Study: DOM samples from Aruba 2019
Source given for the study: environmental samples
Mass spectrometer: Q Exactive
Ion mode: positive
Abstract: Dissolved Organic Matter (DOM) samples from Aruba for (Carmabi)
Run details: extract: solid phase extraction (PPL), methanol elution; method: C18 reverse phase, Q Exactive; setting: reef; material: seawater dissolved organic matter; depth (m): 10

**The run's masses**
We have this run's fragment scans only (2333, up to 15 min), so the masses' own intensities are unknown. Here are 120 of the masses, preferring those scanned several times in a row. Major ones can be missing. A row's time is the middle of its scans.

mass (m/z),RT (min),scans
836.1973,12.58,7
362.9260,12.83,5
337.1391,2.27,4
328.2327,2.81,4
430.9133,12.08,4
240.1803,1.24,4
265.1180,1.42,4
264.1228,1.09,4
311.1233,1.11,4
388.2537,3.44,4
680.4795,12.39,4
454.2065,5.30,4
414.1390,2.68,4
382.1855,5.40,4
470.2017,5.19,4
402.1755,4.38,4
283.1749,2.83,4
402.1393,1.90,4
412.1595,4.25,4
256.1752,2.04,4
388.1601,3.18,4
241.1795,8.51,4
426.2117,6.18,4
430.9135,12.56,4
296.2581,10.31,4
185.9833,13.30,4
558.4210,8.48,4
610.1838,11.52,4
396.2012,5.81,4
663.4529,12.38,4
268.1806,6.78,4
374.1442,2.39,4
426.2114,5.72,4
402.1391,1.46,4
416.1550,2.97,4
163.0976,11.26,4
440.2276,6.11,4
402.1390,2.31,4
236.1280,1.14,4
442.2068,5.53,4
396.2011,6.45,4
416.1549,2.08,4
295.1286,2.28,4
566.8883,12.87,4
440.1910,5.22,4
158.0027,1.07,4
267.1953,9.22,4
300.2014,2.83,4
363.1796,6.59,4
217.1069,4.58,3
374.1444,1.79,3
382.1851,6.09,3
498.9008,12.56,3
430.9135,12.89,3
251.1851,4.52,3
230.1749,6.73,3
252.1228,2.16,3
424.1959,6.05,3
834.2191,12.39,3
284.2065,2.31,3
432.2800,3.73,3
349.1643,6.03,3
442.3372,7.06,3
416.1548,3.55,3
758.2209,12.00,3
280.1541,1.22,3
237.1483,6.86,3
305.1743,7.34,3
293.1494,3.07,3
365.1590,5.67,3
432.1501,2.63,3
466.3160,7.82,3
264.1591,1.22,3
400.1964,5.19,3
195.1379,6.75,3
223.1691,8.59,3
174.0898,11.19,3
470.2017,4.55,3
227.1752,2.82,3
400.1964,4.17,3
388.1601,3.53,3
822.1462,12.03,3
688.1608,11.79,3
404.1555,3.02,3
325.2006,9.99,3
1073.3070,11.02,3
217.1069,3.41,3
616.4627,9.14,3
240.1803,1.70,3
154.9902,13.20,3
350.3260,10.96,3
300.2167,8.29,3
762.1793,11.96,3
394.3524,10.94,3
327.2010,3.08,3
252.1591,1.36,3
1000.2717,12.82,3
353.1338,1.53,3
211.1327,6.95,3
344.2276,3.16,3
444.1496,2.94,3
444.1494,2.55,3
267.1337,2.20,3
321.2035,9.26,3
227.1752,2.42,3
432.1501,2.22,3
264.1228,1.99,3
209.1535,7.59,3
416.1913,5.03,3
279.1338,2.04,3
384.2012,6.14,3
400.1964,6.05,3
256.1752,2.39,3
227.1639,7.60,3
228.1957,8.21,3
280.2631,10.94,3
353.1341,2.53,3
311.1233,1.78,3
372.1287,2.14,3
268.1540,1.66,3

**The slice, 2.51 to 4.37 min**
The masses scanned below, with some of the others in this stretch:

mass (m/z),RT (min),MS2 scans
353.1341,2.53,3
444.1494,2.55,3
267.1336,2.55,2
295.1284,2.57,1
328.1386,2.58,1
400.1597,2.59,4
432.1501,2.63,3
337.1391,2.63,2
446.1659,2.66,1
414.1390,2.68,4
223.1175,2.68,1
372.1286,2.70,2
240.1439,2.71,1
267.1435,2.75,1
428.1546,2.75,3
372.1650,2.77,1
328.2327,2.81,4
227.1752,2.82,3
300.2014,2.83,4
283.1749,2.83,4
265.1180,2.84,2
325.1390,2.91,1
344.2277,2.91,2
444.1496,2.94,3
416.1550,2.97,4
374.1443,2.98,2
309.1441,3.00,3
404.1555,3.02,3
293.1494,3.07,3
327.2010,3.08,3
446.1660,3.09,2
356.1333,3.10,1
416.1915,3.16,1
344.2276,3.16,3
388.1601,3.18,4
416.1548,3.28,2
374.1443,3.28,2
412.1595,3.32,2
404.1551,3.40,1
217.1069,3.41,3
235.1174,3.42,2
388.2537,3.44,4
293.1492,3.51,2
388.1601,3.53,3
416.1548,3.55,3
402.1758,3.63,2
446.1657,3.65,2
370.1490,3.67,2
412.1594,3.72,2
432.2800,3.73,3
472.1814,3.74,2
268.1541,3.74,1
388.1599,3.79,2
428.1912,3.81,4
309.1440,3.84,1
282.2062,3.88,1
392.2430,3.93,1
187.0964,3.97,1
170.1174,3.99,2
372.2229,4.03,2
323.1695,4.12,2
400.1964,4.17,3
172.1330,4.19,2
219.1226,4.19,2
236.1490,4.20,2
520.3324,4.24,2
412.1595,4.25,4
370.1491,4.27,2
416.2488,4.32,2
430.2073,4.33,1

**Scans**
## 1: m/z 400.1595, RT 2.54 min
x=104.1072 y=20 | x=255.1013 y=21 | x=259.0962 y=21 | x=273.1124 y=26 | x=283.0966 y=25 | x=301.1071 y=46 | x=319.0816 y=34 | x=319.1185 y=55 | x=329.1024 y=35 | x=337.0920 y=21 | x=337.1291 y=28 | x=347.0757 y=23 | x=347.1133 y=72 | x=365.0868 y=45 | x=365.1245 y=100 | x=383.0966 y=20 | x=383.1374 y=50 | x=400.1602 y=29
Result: Composition C18H26NO9+; not identified further.
Fragment ions: 400.1602 = C18H26NO9+ precursor; 365.1245 = C18H21O8+ loss of H2O + NH3; 347.1133 = C18H19O7+ loss of 2 H2O + NH3; 337.1291 = C17H21O7+ loss of CH5NO2; 337.0920 = C16H17O8+; 329.1024 = C18H17O6+; 319.1185 = C17H19O6+; 319.0816 = C16H15O7+; 301.1071 = C17H17O5+; 283.0966 = C17H15O4+; 273.1124 = C16H17O4+; 259.0962 = C15H15O4+; 255.1013 = C16H15O3+

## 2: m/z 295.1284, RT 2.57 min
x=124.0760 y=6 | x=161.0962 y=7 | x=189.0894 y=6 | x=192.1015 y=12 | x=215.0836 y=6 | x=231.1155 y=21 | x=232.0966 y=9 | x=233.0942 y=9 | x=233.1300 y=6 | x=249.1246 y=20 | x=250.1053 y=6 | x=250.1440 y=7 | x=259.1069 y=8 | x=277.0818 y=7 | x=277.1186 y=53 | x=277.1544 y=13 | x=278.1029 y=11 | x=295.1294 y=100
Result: Composition C14H19N2O5+; not identified further.
Fragment ions: 295.1294 = C14H19N2O5+ precursor; 278.1029 = C14H16NO5+ loss of NH3; 277.1186 = C14H17N2O4+ loss of H2O; 249.1246 = C13H17N2O3+ loss of CH2O2; 232.0966 = C13H14NO3+ loss of CH5NO2; 192.1015 = C11H14NO2+; 161.0962 = C11H13O+; 124.0760 = C7H10NO+

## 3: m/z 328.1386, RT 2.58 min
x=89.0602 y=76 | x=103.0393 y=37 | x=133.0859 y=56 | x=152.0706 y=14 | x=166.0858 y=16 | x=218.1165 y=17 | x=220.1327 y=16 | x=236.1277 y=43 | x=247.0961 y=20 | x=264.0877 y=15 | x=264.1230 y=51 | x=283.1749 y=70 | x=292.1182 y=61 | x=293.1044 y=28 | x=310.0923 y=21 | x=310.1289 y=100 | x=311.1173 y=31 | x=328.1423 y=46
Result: Composition C15H22NO7+; not identified further.
Fragment ions: 328.1423 = C15H22NO7+ precursor; 310.1289 = C15H20NO6+ loss of H2O; 292.1182 = C15H18NO5+ loss of 2 H2O; 264.1230 = C14H18NO4+ loss of CH2O2 + H2O; 264.0877 = C13H14NO5+; 247.0961 = C14H15O4+; 236.1277 = C13H18NO3+ loss of C2H4O4; 220.1327 = C13H18NO2+; 166.0858 = C9H12NO2+; 152.0706 = C8H10NO2+; 133.0859 = C6H13O3+; 103.0393 = C4H7O3+; 89.0602 = C4H9O2+

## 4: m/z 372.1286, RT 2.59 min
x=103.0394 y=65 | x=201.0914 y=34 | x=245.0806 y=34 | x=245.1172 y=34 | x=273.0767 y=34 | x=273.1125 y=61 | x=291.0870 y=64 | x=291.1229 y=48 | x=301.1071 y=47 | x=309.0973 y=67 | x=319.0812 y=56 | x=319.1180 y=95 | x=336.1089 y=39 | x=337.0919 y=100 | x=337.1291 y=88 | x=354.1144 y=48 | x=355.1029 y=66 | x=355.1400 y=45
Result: Composition C16H22NO9+; not identified further.
Fragment ions: 355.1029 = C16H19O9+ loss of NH3; 337.0919 = C16H17O8+ loss of H2O + NH3; 336.1089 = C16H18NO7+ loss of 2 H2O; 319.0812 = C16H15O7+ loss of 2 H2O + NH3; 309.0973 = C15H17O7+ loss of CH5NO2; 291.0870 = C15H15O6+; 273.0767 = C15H13O5+; 245.1172 = C15H17O3+; 245.0806 = C14H13O4+; 201.0914 = C13H13O2+; 103.0394 = C4H7O3+

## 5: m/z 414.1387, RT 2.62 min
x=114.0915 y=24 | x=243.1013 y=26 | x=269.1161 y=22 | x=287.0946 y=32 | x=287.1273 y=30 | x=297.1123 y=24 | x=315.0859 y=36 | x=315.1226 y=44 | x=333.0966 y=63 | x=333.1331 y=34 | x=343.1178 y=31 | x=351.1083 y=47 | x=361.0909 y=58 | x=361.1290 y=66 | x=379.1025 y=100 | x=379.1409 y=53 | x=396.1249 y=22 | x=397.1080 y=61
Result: Composition C18H24NO10+; not identified further.
Fragment ions: 379.1025 = C18H19O9+ loss of H2O + NH3; 351.1083 = C17H19O8+ loss of CH5NO2; 333.0966 = C17H17O7+; 315.0859 = C17H15O6+; 243.1013 = C15H15O3+

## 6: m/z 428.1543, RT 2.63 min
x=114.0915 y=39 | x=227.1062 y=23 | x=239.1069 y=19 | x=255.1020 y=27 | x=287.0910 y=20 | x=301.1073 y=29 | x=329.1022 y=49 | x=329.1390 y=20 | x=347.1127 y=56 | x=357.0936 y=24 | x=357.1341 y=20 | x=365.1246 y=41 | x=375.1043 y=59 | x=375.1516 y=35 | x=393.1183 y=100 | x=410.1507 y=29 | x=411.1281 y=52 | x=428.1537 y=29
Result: Composition C19H26NO10+; not identified further.
Fragment ions: 428.1537 = C19H26NO10+ precursor; 393.1183 = C19H21O9+ loss of H2O + NH3; 365.1246 = C18H21O8+ loss of CH5NO2; 347.1127 = C18H19O7+; 329.1022 = C18H17O6+; 301.1073 = C17H17O5+; 287.0910 = C16H15O5+; 255.1020 = C16H15O3+; 239.1069 = C16H15O2+; 227.1062 = C15H15O2+

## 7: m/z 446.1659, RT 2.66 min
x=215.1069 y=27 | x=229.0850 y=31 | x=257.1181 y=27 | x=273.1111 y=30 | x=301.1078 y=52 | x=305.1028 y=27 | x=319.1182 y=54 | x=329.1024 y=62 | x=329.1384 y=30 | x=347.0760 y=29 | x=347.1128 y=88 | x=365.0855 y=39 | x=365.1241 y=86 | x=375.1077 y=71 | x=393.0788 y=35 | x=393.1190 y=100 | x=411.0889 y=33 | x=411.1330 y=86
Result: C19H28NO11+; most likely C19H24O11 as [M+NH4]+. No structure assigned.
Fragment ions: 393.1190 = C19H21O9+ loss of 2 H2O + NH3; 375.1077 = C19H19O8+; 365.1241 = C18H21O8+; 347.1128 = C18H19O7+; 347.0760 = C17H15O8+; 329.1024 = C18H17O6+; 319.1182 = C17H19O6+; 305.1028 = C16H17O6+; 301.1078 = C17H17O5+; 257.1181 = C16H17O3+; 215.1069 = C14H15O2+

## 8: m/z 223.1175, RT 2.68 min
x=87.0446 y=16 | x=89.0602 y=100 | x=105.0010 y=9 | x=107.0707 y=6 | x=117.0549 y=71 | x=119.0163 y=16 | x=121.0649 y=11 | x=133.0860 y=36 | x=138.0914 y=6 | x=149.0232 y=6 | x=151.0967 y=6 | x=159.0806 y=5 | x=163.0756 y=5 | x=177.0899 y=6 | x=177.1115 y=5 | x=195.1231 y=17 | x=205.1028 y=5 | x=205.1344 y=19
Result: C9H19O6+; most likely C9H18O6 as [M+H]+. No structure assigned.
Fragment ions: 195.1231 = C8H19O5+ loss of CO; 151.0967 = C6H15O4+ loss of C3H4O2; 133.0860 = C6H13O3+ loss of C3H6O3; 121.0649 = C8H9O+; 117.0549 = C5H9O3+; 107.0707 = C4H11O3+; 89.0602 = C4H9O2+; 87.0446 = C4H7O2+
Ranked candidates for C9H18O6 [M+H]+: 0.23 2-[2-[2-(2-hydroxyethoxy)ethoxy]ethoxy]ethyl formate, O=COCCOCCOCCOCCO; 0.04 2-[2-(2-hydroxyethoxy)ethoxy]ethyl 2-hydroxypropanoate, CC(O)C(=O)OCCOCCOCCO; 0.73 something else

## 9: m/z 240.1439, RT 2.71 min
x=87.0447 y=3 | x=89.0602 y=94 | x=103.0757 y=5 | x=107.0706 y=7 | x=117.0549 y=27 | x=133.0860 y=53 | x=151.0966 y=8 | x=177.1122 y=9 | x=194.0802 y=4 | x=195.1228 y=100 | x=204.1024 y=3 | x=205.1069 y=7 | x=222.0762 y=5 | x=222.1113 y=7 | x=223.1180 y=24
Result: Elutes with scan 8, and the two masses fit one molecule, C9H18O6, as [M+H]+ there and [M+NH4]+ here. So this ion is probably C9H22NO6+.
Fragment ions: 223.1180 = C9H19O6+ loss of NH3; 205.1069 = C9H17O5+ loss of H2O + NH3; 195.1228 = C8H19O5+ loss of CH3NO; 177.1122 = C8H17O4+ loss of CH5NO2; 151.0966 = C6H15O4+ loss of C3H7NO2; 133.0860 = C6H13O3+; 117.0549 = C5H9O3+; 107.0706 = C4H11O3+; 103.0757 = C5H11O2+; 89.0602 = C4H9O2+

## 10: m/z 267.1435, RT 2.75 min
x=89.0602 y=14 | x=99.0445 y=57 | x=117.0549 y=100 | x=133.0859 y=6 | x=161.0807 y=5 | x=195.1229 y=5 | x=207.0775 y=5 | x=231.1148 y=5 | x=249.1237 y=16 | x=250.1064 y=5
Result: C11H23O7+; most likely C11H22O7 as [M+H]+. No structure assigned.
Fragment ions: 195.1229 = C8H19O5+ loss of C3H4O2; 161.0807 = C7H13O4+; 133.0859 = C6H13O3+; 117.0549 = C5H9O3+; 99.0445 = C5H7O2+; 89.0602 = C4H9O2+

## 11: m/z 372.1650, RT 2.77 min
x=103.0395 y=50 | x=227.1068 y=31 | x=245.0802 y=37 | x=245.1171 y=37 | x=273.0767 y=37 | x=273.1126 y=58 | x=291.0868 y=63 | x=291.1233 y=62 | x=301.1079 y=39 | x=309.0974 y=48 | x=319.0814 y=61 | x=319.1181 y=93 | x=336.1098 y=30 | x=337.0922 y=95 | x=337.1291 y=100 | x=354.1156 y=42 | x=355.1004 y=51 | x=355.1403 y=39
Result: Composition C17H26NO8+; not identified further.
Fragment ions: 355.1403 = C17H23O8+ loss of NH3; 337.1291 = C17H21O7+ loss of H2O + NH3; 319.1181 = C17H19O6+ loss of 2 H2O + NH3; 309.0974 = C15H17O7+; 301.1079 = C17H17O5+; 291.1233 = C16H19O5+; 291.0868 = C15H15O6+; 273.1126 = C16H17O4+; 273.0767 = C15H13O5+; 245.1171 = C15H17O3+; 227.1068 = C15H15O2+; 103.0395 = C4H7O3+

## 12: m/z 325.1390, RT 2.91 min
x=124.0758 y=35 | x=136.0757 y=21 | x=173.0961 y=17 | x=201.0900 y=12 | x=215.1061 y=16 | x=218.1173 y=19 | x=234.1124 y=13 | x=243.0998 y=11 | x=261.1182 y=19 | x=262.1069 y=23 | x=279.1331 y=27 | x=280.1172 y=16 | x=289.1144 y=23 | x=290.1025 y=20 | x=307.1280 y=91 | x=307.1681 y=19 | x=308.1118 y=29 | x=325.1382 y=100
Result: Composition C15H21N2O6+; not identified further.

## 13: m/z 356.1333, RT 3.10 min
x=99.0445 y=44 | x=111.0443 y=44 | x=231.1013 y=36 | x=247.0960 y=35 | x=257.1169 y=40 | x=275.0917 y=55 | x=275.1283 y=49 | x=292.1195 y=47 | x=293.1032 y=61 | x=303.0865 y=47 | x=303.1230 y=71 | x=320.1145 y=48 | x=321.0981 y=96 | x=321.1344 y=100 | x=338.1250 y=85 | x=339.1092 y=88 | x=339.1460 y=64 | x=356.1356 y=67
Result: Tentative composition C16H22NO8+.
Fragment ions: 356.1356 = C16H22NO8+ precursor; 338.1250 = C16H20NO7+ loss of H2O; 321.0981 = C16H17O7+ loss of H2O + NH3; 320.1145 = C16H18NO6+ loss of 2 H2O; 303.0865 = C16H15O6+ loss of 2 H2O + NH3; 293.1032 = C15H17O6+ loss of CH5NO2; 292.1195 = C15H18NO5+ loss of CH2O2 + H2O; 275.0917 = C15H15O5+; 247.0960 = C14H15O4+; 231.1013 = C14H15O3+; 111.0443 = C6H7O2+; 99.0445 = C5H7O2+

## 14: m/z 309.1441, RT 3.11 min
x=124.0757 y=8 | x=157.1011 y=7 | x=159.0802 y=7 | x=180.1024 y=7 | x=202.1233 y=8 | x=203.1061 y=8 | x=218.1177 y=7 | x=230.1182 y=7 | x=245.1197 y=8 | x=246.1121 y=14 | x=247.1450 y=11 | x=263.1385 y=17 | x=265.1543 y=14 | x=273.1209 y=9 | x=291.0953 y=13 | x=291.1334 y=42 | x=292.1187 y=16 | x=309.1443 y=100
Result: Composition C15H21N2O5+; not identified further.
Fragment ions: 309.1443 = C15H21N2O5+ precursor; 292.1187 = C15H18NO5+ loss of NH3; 265.1543 = C14H21N2O3+ loss of CO2; 247.1450 = C14H19N2O2+ loss of CH2O3; 246.1121 = C14H16NO3+ loss of CH5NO2; 230.1182 = C14H16NO2+ loss of CH5NO3; 218.1177 = C13H16NO2+ loss of C2H5NO3; 203.1061 = C13H15O2+; 202.1233 = C13H16NO+; 180.1024 = C10H14NO2+; 159.0802 = C11H11O+; 157.1011 = C12H13+; 124.0757 = C7H10NO+

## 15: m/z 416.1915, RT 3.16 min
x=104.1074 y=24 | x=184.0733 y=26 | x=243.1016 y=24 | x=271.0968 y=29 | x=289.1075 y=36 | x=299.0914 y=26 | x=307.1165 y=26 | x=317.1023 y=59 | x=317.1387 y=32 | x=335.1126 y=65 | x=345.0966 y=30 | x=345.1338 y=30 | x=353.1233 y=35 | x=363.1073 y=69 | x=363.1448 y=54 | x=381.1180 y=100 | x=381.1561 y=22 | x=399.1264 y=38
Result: Composition C19H30NO9+; not identified further.
Fragment ions: 381.1561 = C19H25O8+ loss of H2O + NH3; 363.1448 = C19H23O7+ loss of 2 H2O + NH3; 353.1233 = C17H21O8+; 345.1338 = C19H21O6+; 335.1126 = C17H19O7+; 317.1387 = C18H21O5+; 317.1023 = C17H17O6+; 299.0914 = C17H15O5+; 289.1075 = C16H17O5+; 271.0968 = C16H15O4+

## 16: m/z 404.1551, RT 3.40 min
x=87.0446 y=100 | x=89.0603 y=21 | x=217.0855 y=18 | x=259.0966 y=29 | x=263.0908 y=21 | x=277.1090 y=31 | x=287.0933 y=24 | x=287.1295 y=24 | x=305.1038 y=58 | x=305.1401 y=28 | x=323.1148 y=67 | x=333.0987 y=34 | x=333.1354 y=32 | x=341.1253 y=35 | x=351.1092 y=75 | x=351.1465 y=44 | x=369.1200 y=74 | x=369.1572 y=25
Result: C17H26NO10+; most likely C17H22O10 as [M+NH4]+. No structure assigned.

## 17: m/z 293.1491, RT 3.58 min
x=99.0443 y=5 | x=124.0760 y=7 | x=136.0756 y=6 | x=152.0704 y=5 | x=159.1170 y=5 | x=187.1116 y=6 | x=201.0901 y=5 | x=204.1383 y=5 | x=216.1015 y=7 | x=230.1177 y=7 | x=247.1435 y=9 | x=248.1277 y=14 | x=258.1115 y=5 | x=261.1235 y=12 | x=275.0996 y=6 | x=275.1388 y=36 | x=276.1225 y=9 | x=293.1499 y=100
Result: C15H21N2O4+; most likely C15H20N2O4 as [M+H]+. No structure assigned.
Fragment ions: 293.1499 = C15H21N2O4+ precursor; 275.1388 = C15H19N2O3+ loss of H2O; 261.1235 = C14H17N2O3+ loss of CH4O; 248.1277 = C14H18NO3+ loss of CH3NO; 230.1177 = C14H16NO2+ loss of CH5NO2; 216.1015 = C13H14NO2+ loss of C2H7NO2; 204.1383 = C13H18NO+ loss of C2H3NO3; 187.1116 = C13H15O+; 159.1170 = C12H15+; 152.0704 = C8H10NO2+; 136.0756 = C8H10NO+; 124.0760 = C7H10NO+; 99.0443 = C5H7O2+
Ranked candidates for C15H20N2O4 [M+H]+: 0.06 Bripiodionen, CC(C)C1OC(=C2C(=O)C(CC(N)=O)N=C2O)C=CC1C; 0.05 Epiderstatin, CC1CC(C)C(O)=NC1=CC(=O)CC1CC(=O)N=C(O)C1; 0.89 something else

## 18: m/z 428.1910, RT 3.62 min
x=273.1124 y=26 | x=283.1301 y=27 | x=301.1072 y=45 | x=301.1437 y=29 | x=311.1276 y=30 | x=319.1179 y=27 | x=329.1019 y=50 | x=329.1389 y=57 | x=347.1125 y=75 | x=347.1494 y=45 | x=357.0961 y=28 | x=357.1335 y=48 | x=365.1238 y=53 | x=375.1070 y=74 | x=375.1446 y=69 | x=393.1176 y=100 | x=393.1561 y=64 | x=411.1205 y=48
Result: C20H30NO9+; most likely C20H26O9 as [M+NH4]+. No structure assigned.
Fragment ions: 393.1561 = C20H25O8+ loss of H2O + NH3; 375.1446 = C20H23O7+ loss of 2 H2O + NH3; 365.1238 = C18H21O8+; 357.1335 = C20H21O6+; 347.1494 = C19H23O6+; 347.1125 = C18H19O7+; 329.1389 = C19H21O5+; 329.1019 = C18H17O6+; 319.1179 = C17H19O6+; 311.1276 = C19H19O4+; 301.1437 = C18H21O4+; 301.1072 = C17H17O5+

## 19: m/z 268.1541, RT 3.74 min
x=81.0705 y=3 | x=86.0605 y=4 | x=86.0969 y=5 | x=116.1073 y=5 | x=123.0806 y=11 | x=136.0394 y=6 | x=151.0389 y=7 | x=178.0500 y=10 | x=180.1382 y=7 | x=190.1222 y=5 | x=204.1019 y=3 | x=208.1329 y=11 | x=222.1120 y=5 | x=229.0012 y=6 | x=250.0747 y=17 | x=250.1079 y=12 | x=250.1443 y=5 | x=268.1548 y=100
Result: Tentative composition C14H22NO4+.
Fragment ions: 268.1548 = C14H22NO4+ precursor; 250.1443 = C14H20NO3+ loss of H2O; 222.1120 = C12H16NO3+ loss of C2H6O; 208.1329 = C12H18NO2+ loss of C2H4O2; 204.1019 = C12H14NO2+; 190.1222 = C12H16NO+ loss of C2H6O3; 180.1382 = C11H18NO+ loss of C3H4O3; 151.0389 = C8H7O3+; 136.0394 = C7H6NO2+; 123.0806 = C8H11O+; 116.1073 = C6H14NO+; 86.0969 = C5H12N+; 86.0605 = C4H8NO+; 81.0705 = C6H9+

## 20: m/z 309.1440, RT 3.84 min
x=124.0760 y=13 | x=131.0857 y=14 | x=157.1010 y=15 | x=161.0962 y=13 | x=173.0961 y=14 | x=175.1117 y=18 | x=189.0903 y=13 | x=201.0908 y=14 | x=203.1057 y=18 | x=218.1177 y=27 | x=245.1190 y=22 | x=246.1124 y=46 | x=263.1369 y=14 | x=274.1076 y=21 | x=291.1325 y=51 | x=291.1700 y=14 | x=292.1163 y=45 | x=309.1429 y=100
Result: Neutral losses: H2O + NH3 to 274.1076. Small ions: 173.0961 C12H13O+, 131.0857 C10H11+, 124.0760 C7H10NO+.

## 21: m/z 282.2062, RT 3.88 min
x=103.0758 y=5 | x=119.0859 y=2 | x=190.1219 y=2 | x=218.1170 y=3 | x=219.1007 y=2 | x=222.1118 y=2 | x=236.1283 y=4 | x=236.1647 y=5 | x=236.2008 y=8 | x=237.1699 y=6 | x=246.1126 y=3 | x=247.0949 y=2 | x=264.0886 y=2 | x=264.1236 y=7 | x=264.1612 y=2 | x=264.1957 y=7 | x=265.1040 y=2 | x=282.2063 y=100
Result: C16H28NO3+; most likely C16H27NO3 as [M+H]+. No structure assigned.

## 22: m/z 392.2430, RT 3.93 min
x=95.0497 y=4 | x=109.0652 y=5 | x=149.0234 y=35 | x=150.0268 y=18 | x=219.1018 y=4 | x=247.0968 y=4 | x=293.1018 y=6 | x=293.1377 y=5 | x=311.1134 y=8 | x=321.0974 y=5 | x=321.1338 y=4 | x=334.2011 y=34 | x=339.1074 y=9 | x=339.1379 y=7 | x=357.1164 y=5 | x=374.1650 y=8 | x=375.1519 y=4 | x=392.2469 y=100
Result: Small ions: 149.0234 C8H5O3+, 109.0652 C7H9O+, 95.0497 C6H7O+.

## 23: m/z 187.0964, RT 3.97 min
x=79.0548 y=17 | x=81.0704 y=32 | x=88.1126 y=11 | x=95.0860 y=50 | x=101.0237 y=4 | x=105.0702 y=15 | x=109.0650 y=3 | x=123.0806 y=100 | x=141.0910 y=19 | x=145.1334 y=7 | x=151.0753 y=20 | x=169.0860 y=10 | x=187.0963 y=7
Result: C9H15O4+; most likely C9H14O4 as [M+H]+. No structure assigned.
Fragment ions: 187.0963 = C9H15O4+ precursor; 169.0860 = C9H13O3+ loss of H2O; 151.0753 = C9H11O2+ loss of 2 H2O; 141.0910 = C8H13O2+ loss of CH2O2; 123.0806 = C8H11O+ loss of CH2O2 + H2O; 105.0702 = C8H9+; 95.0860 = C7H11+ loss of C2H4O4; 81.0704 = C6H9+; 79.0548 = C6H7+

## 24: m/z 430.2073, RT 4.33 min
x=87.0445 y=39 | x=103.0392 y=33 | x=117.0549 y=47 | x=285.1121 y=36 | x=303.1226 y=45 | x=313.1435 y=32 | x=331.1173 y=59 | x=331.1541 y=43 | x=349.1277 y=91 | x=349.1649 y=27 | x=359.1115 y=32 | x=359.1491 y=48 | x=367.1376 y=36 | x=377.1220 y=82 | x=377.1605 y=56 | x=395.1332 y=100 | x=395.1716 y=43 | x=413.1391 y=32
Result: Likely metal adduct ion.

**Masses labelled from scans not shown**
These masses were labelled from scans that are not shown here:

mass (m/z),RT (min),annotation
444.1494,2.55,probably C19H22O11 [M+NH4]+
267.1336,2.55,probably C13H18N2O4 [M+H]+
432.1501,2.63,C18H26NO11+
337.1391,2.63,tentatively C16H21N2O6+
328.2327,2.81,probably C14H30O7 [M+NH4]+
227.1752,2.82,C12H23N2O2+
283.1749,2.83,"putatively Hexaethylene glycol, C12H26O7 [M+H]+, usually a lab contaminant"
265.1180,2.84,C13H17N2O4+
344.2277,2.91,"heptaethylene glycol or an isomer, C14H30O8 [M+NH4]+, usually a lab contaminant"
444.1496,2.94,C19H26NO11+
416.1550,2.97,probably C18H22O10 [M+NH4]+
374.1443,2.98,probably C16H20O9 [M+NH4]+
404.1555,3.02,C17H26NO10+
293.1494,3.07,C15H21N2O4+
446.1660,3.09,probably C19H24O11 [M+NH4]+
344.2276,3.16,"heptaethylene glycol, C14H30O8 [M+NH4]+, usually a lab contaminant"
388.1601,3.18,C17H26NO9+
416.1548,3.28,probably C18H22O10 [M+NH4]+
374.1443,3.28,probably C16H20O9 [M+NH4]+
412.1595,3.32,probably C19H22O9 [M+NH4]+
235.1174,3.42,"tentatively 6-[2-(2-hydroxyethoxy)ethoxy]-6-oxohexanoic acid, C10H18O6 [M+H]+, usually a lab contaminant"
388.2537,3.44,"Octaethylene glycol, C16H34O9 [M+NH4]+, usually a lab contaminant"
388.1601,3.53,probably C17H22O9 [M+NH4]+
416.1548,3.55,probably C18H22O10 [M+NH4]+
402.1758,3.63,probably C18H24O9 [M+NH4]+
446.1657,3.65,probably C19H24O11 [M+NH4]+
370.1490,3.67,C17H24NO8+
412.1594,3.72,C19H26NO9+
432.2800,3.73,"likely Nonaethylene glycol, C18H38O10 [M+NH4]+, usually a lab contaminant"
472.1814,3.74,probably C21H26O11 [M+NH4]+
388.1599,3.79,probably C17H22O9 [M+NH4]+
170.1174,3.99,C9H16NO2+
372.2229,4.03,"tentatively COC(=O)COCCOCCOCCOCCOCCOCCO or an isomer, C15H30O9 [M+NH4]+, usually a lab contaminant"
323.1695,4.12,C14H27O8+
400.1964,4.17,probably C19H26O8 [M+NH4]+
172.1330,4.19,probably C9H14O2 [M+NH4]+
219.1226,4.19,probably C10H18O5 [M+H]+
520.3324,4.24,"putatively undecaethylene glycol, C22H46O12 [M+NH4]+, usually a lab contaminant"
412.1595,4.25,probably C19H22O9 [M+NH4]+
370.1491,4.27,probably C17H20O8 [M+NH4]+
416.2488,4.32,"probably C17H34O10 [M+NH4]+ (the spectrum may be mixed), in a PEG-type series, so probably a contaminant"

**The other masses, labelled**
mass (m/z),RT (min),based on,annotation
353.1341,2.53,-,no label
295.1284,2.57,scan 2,C14H19N2O5+
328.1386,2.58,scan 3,C15H22NO7+
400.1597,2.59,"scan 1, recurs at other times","C18H26NO9+ (perhaps background, or a peak's tail)"
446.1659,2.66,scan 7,probably C19H24O11 [M+NH4]+
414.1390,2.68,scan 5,C18H24NO10+
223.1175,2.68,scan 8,probably C9H18O6 [M+H]+
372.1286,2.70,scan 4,C16H22NO9+
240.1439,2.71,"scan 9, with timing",probably [M+NH4]+ of the molecule that gives 223.1175 (C9H18O6)
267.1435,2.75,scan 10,probably C11H22O7 [M+H]+
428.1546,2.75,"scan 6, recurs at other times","C19H26NO10+ (perhaps background, or a peak's tail)"
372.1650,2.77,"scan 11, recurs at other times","C17H26NO8+ (perhaps background, or a peak's tail)"
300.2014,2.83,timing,"probably [M+NH4]+ of the molecule that gives 283.1749 (putatively Hexaethylene glycol), usually a lab contaminant"
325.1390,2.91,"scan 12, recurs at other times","probably C15H21N2O6+ (perhaps background, or a peak's tail)"
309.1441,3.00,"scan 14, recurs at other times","C15H21N2O5+ (perhaps background, or a peak's tail)"
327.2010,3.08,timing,"probably [M+H]+ of the molecule that gives 344.2276 (heptaethylene glycol), usually a lab contaminant"
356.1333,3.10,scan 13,tentatively C16H22NO8+
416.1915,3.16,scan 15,C19H30NO9+
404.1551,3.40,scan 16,probably C17H22O10 [M+NH4]+
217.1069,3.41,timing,"probably [M+H-H2O]+ of the molecule that gives 235.1174 (C10H18O6), usually a lab contaminant"
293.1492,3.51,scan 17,probably C15H20N2O4 [M+H]+
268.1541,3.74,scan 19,tentatively C14H22NO4+
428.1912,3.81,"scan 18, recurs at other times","probably C20H26O9 [M+NH4]+ (perhaps background, or a peak's tail)"
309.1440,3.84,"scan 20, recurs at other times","no label (perhaps background, or a peak's tail)"
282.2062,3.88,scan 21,probably C16H27NO3 [M+H]+
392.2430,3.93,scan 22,no label
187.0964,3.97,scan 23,probably C9H14O4 [M+H]+
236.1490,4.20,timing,probably [M+NH4]+ of the molecule that gives 219.1226 (C10H18O5)
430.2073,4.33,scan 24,probably a metal adduct ion

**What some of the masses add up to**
- At 2.68 min, 2 masses probably come from one molecule, C9H18O6: 223.1175 [M+H]+ and 240.1439 [M+NH4]+.
- At 2.83 min, 2 masses probably come from one molecule, putatively Hexaethylene glycol (C12H26O7), usually a lab contaminant: 283.1749 [M+H]+ and 300.2014 [M+NH4]+.
- At 3.16 min, 2 masses probably come from one molecule, heptaethylene glycol (C14H30O8), usually a lab contaminant: 344.2276 [M+NH4]+ and 327.2010 [M+H]+.
- At 3.42 min, 2 masses probably come from one molecule, tentatively 6-[2-(2-hydroxyethoxy)ethoxy]-6-oxohexanoic acid (C10H18O6), usually a lab contaminant: 235.1174 [M+H]+ and 217.1069 [M+H-H2O]+.
- At 4.19 min, 2 masses probably come from one molecule, C10H18O5: 219.1226 [M+H]+ and 236.1490 [M+NH4]+.